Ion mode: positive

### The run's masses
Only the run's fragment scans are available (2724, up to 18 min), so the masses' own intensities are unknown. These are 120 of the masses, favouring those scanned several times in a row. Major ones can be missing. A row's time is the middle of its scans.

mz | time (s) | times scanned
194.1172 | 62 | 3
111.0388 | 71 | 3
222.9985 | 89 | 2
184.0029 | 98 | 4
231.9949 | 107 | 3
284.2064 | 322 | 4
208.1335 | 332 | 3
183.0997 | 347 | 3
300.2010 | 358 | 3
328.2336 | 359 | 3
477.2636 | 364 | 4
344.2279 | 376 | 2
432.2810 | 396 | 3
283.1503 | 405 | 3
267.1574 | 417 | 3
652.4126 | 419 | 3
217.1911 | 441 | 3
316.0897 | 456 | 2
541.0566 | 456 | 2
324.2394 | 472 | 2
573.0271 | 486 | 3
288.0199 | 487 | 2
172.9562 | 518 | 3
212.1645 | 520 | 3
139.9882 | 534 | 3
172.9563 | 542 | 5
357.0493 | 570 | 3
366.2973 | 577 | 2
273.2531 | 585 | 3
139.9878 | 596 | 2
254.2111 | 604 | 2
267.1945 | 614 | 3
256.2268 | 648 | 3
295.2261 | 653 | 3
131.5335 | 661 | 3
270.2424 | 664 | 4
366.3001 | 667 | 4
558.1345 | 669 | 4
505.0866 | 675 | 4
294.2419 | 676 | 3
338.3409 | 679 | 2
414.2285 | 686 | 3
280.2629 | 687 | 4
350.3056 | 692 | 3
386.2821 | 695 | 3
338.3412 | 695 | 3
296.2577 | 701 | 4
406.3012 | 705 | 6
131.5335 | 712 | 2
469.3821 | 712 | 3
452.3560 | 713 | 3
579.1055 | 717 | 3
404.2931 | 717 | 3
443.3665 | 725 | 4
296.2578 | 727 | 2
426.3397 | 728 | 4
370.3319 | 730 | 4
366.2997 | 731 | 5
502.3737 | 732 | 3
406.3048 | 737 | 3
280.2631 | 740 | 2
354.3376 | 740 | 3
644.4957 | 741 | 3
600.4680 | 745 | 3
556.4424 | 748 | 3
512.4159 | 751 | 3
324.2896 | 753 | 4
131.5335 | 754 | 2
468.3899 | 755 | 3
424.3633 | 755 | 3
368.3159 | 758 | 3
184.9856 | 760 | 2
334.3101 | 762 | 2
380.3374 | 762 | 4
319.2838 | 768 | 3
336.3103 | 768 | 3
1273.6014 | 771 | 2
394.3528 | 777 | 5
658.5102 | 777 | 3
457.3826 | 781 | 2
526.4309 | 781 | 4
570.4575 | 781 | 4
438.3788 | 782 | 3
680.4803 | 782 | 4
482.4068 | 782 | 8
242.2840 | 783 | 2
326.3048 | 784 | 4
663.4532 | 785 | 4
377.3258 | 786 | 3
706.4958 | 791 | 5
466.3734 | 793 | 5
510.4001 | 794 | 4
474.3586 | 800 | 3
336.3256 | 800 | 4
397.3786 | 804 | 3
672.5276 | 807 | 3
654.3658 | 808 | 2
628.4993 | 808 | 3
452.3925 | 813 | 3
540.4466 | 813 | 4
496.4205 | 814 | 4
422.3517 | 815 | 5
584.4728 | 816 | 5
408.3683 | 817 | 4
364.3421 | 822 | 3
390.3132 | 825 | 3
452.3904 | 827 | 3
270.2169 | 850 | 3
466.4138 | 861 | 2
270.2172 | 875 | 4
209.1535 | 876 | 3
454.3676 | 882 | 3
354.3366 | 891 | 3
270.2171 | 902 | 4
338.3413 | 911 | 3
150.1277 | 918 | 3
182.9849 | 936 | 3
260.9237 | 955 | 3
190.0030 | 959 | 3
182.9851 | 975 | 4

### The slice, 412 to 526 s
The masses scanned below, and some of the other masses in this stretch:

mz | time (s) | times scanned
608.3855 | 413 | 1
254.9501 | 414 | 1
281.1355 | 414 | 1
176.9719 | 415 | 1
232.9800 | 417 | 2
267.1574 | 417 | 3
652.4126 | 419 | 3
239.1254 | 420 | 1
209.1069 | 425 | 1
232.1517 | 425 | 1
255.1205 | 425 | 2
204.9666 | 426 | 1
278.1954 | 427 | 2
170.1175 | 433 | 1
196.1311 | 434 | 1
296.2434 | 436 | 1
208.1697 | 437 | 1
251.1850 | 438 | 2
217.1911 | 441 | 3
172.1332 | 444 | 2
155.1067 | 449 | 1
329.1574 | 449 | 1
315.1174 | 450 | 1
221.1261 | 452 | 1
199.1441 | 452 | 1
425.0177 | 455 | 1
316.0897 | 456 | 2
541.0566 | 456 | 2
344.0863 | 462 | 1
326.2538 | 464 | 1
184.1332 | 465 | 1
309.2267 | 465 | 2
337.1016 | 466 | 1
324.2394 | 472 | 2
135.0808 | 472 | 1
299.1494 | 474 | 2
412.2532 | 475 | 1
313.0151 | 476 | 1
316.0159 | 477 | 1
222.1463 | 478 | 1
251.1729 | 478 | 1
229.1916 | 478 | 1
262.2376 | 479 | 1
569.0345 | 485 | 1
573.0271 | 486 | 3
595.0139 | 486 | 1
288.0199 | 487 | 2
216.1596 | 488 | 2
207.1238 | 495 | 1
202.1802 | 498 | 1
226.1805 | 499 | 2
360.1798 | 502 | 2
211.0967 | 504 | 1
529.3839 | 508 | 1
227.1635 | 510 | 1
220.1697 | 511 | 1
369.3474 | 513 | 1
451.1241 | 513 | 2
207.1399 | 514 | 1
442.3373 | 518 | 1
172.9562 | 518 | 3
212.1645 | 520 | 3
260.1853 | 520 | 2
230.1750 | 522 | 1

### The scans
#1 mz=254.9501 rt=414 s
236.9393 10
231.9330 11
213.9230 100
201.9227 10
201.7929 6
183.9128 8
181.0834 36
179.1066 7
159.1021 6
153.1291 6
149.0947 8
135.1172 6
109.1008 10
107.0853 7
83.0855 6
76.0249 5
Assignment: Reads as inorganic or metal-containing ion. This scan alone may not settle the call. Estimated probability 0.76.

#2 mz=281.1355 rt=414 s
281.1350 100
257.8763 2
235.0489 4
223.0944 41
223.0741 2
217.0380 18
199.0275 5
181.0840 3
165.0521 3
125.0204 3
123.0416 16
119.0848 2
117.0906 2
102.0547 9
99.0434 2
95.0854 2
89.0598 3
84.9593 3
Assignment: Ion formula probably C13H22NaO5+. Estimated probability 0.61.
Fragment ions:
89.0598: C4H9O2+
95.0854: C7H11+
99.0434: C5H7O2+
117.0906: C6H13O2+
119.0848: C9H11+
123.0416: C5H8NaO2+
125.0204: C4H6NaO3+
165.0521: C7H10NaO3+
181.0840: C8H14NaO3+
223.0944: C10H16NaO4+ (C3H6O lost)
281.1350: C13H22NaO5+ precursor

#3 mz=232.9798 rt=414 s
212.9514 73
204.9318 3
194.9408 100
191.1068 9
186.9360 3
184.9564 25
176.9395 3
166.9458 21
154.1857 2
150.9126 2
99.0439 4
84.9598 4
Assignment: Reads as inorganic or metal-containing ion. Estimated probability 0.80.

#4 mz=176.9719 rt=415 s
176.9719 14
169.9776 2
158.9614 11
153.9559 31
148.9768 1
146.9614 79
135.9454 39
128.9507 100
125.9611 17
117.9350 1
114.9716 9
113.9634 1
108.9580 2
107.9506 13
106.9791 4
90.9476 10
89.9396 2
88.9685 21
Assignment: Reads as inorganic or metal-containing ion. Estimated probability 0.80.

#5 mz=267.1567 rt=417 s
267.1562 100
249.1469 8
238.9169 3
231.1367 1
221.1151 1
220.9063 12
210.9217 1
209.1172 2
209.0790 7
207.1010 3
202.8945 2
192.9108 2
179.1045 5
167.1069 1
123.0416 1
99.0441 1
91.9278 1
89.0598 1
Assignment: C13H24NaO4+; most likely C13H24O4 as [M+Na]+. No structure assigned.

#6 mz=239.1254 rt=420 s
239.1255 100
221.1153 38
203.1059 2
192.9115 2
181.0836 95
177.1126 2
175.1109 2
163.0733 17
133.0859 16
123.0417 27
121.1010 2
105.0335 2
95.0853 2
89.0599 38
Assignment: C11H20NaO4+; most likely C11H20O4 as [M+Na]+. No structure assigned. Estimated probability 0.76.
Fragment ions:
89.0599: C4H9O2+
123.0417: C5H8NaO2+
133.0859: C6H13O3+
163.0733: C8H12NaO2+ (C3H8O2 lost)
181.0836: C8H14NaO3+ (C3H6O lost)
221.1153: C11H18NaO3+ (H2O lost)
239.1255: C11H20NaO4+ precursor

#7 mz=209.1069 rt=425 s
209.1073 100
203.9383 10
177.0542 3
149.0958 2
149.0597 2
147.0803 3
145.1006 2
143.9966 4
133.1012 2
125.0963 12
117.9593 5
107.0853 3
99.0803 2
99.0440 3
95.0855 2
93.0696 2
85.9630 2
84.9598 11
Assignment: Fragments with one fitting formula: 145.1006 C11H13+, 107.0853 C8H11+, 93.0696 C7H9+.

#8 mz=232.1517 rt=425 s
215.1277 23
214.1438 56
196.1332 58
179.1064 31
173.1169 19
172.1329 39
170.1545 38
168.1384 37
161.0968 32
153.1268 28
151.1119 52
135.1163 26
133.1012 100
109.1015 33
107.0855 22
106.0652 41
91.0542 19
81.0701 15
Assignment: No confident match or formula.

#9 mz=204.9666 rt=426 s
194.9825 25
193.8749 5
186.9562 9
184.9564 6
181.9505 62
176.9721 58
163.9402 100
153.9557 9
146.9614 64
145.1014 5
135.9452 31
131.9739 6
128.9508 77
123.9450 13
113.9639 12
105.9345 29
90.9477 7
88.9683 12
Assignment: Reads as inorganic or metal-containing ion. Estimated probability 0.80.

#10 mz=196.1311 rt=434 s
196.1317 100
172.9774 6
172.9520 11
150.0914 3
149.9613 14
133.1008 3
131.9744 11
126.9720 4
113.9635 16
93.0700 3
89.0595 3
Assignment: Ion formula C9H19NNaO2+; adduct and structure open. This ion alone may not settle the call.

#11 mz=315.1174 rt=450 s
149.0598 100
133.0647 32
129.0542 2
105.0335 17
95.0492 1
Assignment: Tentative formulas, best first: C13H19N2O7+ 0.20.

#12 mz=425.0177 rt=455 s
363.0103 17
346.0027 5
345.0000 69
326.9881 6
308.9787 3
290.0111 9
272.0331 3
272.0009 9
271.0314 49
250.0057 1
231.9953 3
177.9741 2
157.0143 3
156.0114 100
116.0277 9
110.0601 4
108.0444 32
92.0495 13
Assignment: Fragments with one fitting formula: 108.0444 C6H6NO+, 92.0495 C6H6N+.

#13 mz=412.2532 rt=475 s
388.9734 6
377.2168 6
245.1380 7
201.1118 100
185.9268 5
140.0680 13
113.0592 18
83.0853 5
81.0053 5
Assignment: C18H38NO9+; most likely C18H34O9 as [M+NH4]+. No structure assigned. Estimated probability 0.88.
Chance of each structure for C18H34O9 [M+NH4]+:
O=C(O)CCCCCCC(=O)OCCOCCOCCOCCOCCO (in silico) 0.20
other 0.80
Fragment ions:
83.0853: C6H11+
113.0592: C6H9O2+
201.1118: C10H17O4+
377.2168: C18H33O8+ (H2O + NH3 lost)

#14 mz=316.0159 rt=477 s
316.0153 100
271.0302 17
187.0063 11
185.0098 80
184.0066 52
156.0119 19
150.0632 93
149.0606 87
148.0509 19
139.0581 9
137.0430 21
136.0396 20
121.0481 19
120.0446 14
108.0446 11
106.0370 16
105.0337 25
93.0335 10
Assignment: Fragments with one fitting formula: 108.0446 C6H6NO+, 93.0335 C6H5O+.

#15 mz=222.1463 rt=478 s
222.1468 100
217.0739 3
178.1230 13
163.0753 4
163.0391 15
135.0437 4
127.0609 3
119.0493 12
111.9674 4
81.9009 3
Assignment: Ion formula probably C11H21NNaO2+.

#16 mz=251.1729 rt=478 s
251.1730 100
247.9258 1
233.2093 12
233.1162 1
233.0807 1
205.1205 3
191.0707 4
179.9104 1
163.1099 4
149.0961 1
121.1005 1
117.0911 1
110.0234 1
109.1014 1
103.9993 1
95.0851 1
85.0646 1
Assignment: Ion formula C12H24N2NaO2+; adduct and structure open. This ion alone may not settle the call.

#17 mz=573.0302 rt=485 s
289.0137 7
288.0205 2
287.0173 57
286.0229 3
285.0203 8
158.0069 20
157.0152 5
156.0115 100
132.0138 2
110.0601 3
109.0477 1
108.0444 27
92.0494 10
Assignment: Possibly a dimer of the ion at 287.0173. Fragments with one fitting formula: 108.0444 C6H6NO+, 92.0494 C6H6N+.

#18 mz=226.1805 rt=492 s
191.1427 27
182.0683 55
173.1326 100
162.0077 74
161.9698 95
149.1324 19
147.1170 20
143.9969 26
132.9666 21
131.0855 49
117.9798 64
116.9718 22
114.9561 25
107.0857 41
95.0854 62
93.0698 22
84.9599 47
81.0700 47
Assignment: C13H24NO2+; most likely C13H23NO2 as [M+H]+. No structure assigned. Some main peaks are unassigned, so the spectrum may be mixed.

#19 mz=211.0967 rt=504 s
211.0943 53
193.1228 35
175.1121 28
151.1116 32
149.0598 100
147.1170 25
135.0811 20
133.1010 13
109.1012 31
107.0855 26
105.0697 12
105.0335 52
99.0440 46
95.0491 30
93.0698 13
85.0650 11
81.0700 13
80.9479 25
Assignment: Fragments with one fitting formula: 135.0811 C9H11O+, 133.1010 C10H13+, 109.1012 C8H13+, 107.0855 C8H11+, 105.0697 C8H9+, 93.0698 C7H9+, 85.0650 C5H9O+, 81.0700 C6H9+. Tentative formulas, best first: C11H15O4+ 0.47. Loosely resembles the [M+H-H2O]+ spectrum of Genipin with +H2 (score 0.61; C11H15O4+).

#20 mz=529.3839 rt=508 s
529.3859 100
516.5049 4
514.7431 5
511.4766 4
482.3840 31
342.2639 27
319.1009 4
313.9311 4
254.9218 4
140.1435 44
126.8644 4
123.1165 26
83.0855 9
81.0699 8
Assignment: C28H53N2O7+; most likely C28H52N2O7 as [M+H]+. No structure assigned. Estimated probability 0.84.
Fragment ions:
81.0699: C6H9+
83.0855: C6H11+
123.1165: C9H15+
140.1435: C9H18N+
342.2639: C19H36NO4+
529.3859: C28H53N2O7+ precursor

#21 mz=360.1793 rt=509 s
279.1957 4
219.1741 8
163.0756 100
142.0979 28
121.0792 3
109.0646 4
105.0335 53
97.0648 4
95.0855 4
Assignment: Likely Di(propylene glycol) dibenzoate, CC(COCC(C)OC(=O)c1ccccc1)OC(=O)c1ccccc1 or a close isomer (C20H22O5, [M+NH4]+). Estimated probability 0.79. Likely class: Benzene and substituted derivatives.
Chance of each structure for C20H22O5 [M+NH4]+:
Di(propylene glycol) dibenzoate, CC(COCC(C)OC(=O)c1ccccc1)OC(=O)c1ccccc1 0.30
2-(2-benzoyloxypropoxy)propyl benzoate, CC(COC(=O)c1ccccc1)OCC(C)OC(=O)c1ccccc1 0.14
2-(1-benzoyloxypropan-2-yloxy)propyl benzoate, CC(COC(=O)c1ccccc1)OC(C)COC(=O)c1ccccc1 0.06
3-(3-benzoyloxypropoxy)propyl benzoate, O=C(OCCCOCCCOC(=O)c1ccccc1)c1ccccc1 0.04
other 0.46
Fragment ions:
95.0855: C7H11+
97.0648: C6H9O+
105.0335: C7H5O+
163.0756: C10H11O2+
219.1741: C15H23O+

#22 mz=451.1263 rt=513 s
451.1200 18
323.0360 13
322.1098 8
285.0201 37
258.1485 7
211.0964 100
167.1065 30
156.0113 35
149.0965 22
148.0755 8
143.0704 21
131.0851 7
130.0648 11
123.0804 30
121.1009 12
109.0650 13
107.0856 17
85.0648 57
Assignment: Fragments with one fitting formula: 149.0965 C10H13O+, 143.0704 C7H11O3+, 131.0851 C10H11+, 130.0648 C9H8N+, 121.1009 C9H13+, 109.0650 C7H9O+, 107.0856 C8H11+, 85.0648 C5H9O+.

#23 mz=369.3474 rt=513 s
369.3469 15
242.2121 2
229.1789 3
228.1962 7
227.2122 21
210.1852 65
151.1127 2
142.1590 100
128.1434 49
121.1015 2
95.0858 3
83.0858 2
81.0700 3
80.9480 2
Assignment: Ion formula probably C22H45N2O2+. Estimated probability 0.88.
Fragment ions:
128.1434: C8H18N+
142.1590: C9H20N+
210.1852: C13H24NO+
227.2122: C13H27N2O+
228.1962: C13H26NO2+
369.3469: C22H45N2O2+ precursor

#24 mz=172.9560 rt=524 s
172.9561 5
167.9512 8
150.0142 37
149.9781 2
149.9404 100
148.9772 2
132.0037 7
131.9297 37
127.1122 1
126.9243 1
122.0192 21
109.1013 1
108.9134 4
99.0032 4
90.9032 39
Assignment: Reads as inorganic or metal-containing ion. Estimated probability 0.80.

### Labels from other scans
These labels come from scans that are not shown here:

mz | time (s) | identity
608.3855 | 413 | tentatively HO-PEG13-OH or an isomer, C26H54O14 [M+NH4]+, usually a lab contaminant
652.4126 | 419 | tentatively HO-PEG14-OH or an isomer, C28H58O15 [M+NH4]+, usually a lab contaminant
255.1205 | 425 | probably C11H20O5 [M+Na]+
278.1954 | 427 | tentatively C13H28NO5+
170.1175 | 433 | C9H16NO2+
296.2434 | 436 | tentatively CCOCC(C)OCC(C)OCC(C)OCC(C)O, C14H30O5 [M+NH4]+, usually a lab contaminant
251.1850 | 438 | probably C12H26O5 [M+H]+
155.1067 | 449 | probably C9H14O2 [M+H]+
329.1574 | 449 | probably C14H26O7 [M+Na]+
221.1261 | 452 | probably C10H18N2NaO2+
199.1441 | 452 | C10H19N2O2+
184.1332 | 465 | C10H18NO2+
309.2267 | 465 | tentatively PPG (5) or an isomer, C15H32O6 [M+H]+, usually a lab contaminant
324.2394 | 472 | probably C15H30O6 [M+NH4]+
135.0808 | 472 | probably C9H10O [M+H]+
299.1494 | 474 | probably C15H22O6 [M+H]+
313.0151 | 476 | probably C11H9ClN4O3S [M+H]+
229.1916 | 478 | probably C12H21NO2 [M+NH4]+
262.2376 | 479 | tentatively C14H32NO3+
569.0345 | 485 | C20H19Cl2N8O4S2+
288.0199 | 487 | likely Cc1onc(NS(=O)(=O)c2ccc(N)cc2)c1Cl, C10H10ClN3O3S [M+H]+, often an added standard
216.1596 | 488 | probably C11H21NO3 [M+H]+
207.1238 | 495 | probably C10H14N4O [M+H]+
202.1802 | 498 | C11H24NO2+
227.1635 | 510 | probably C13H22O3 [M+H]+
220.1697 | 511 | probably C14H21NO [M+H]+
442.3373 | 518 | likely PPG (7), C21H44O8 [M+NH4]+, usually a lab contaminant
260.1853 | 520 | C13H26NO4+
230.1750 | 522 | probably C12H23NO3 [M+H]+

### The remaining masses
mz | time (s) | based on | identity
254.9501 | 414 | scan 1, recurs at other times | probably an inorganic or metal-containing ion (perhaps background, or a peak's tail)
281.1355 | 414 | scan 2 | tentatively C13H22NaO5+
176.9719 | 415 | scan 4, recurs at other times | probably an inorganic or metal-containing ion (perhaps background, or a peak's tail)
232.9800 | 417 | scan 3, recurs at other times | probably an inorganic or metal-containing ion (perhaps background, or a peak's tail)
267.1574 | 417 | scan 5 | probably C13H24O4 [M+Na]+
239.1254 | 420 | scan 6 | probably C11H20O4 [M+Na]+
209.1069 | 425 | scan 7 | unknown
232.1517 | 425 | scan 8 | unknown
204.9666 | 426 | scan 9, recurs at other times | probably an inorganic or metal-containing ion (perhaps background, or a peak's tail)
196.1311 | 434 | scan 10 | probably C9H19NNaO2+
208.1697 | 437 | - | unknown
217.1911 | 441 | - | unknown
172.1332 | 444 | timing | probably [M+NH4]+ of the molecule that gives 155.1067 (C9H14O2)
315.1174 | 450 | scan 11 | unknown
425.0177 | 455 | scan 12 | unknown
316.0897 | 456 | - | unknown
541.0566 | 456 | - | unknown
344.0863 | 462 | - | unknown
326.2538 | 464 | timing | probably [M+NH4]+ of the molecule that gives 309.2267 (tentatively PPG (5) or an isomer), usually a lab contaminant
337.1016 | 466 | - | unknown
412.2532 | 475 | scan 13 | probably C18H34O9 [M+NH4]+
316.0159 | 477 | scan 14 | unknown
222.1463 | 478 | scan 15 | tentatively C11H21NNaO2+
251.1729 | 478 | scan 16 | probably C12H24N2NaO2+
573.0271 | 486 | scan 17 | unknown
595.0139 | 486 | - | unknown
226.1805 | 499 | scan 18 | probably C13H23NO2 [M+H]+ (the spectrum may be mixed)
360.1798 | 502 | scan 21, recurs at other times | likely Di(propylene glycol) dibenzoate or an isomer, C20H22O5 [M+NH4]+, usually a lab contaminant (perhaps background, or a peak's tail)
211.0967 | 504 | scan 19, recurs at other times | unknown (perhaps background, or a peak's tail)
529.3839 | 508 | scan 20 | probably C28H52N2O7 [M+H]+
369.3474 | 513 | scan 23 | tentatively C22H45N2O2+
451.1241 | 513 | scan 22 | unknown
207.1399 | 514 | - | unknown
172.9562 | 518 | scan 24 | probably an inorganic or metal-containing ion
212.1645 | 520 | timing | probably [M+H-H2O]+ of the molecule that gives 230.1750 (C12H23NO3)

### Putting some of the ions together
- At 449 s, 2 masses probably come from one molecule, C9H14O2: 155.1067 [M+H]+ and 172.1332 [M+NH4]+.
- At 465 s, 2 masses probably come from one molecule, tentatively PPG (5) or an isomer (C15H32O6), usually a lab contaminant: 309.2267 [M+H]+ and 326.2538 [M+NH4]+.
- At 522 s, 2 masses probably come from one molecule, C12H23NO3: 230.1750 [M+H]+ and 212.1645 [M+H-H2O]+.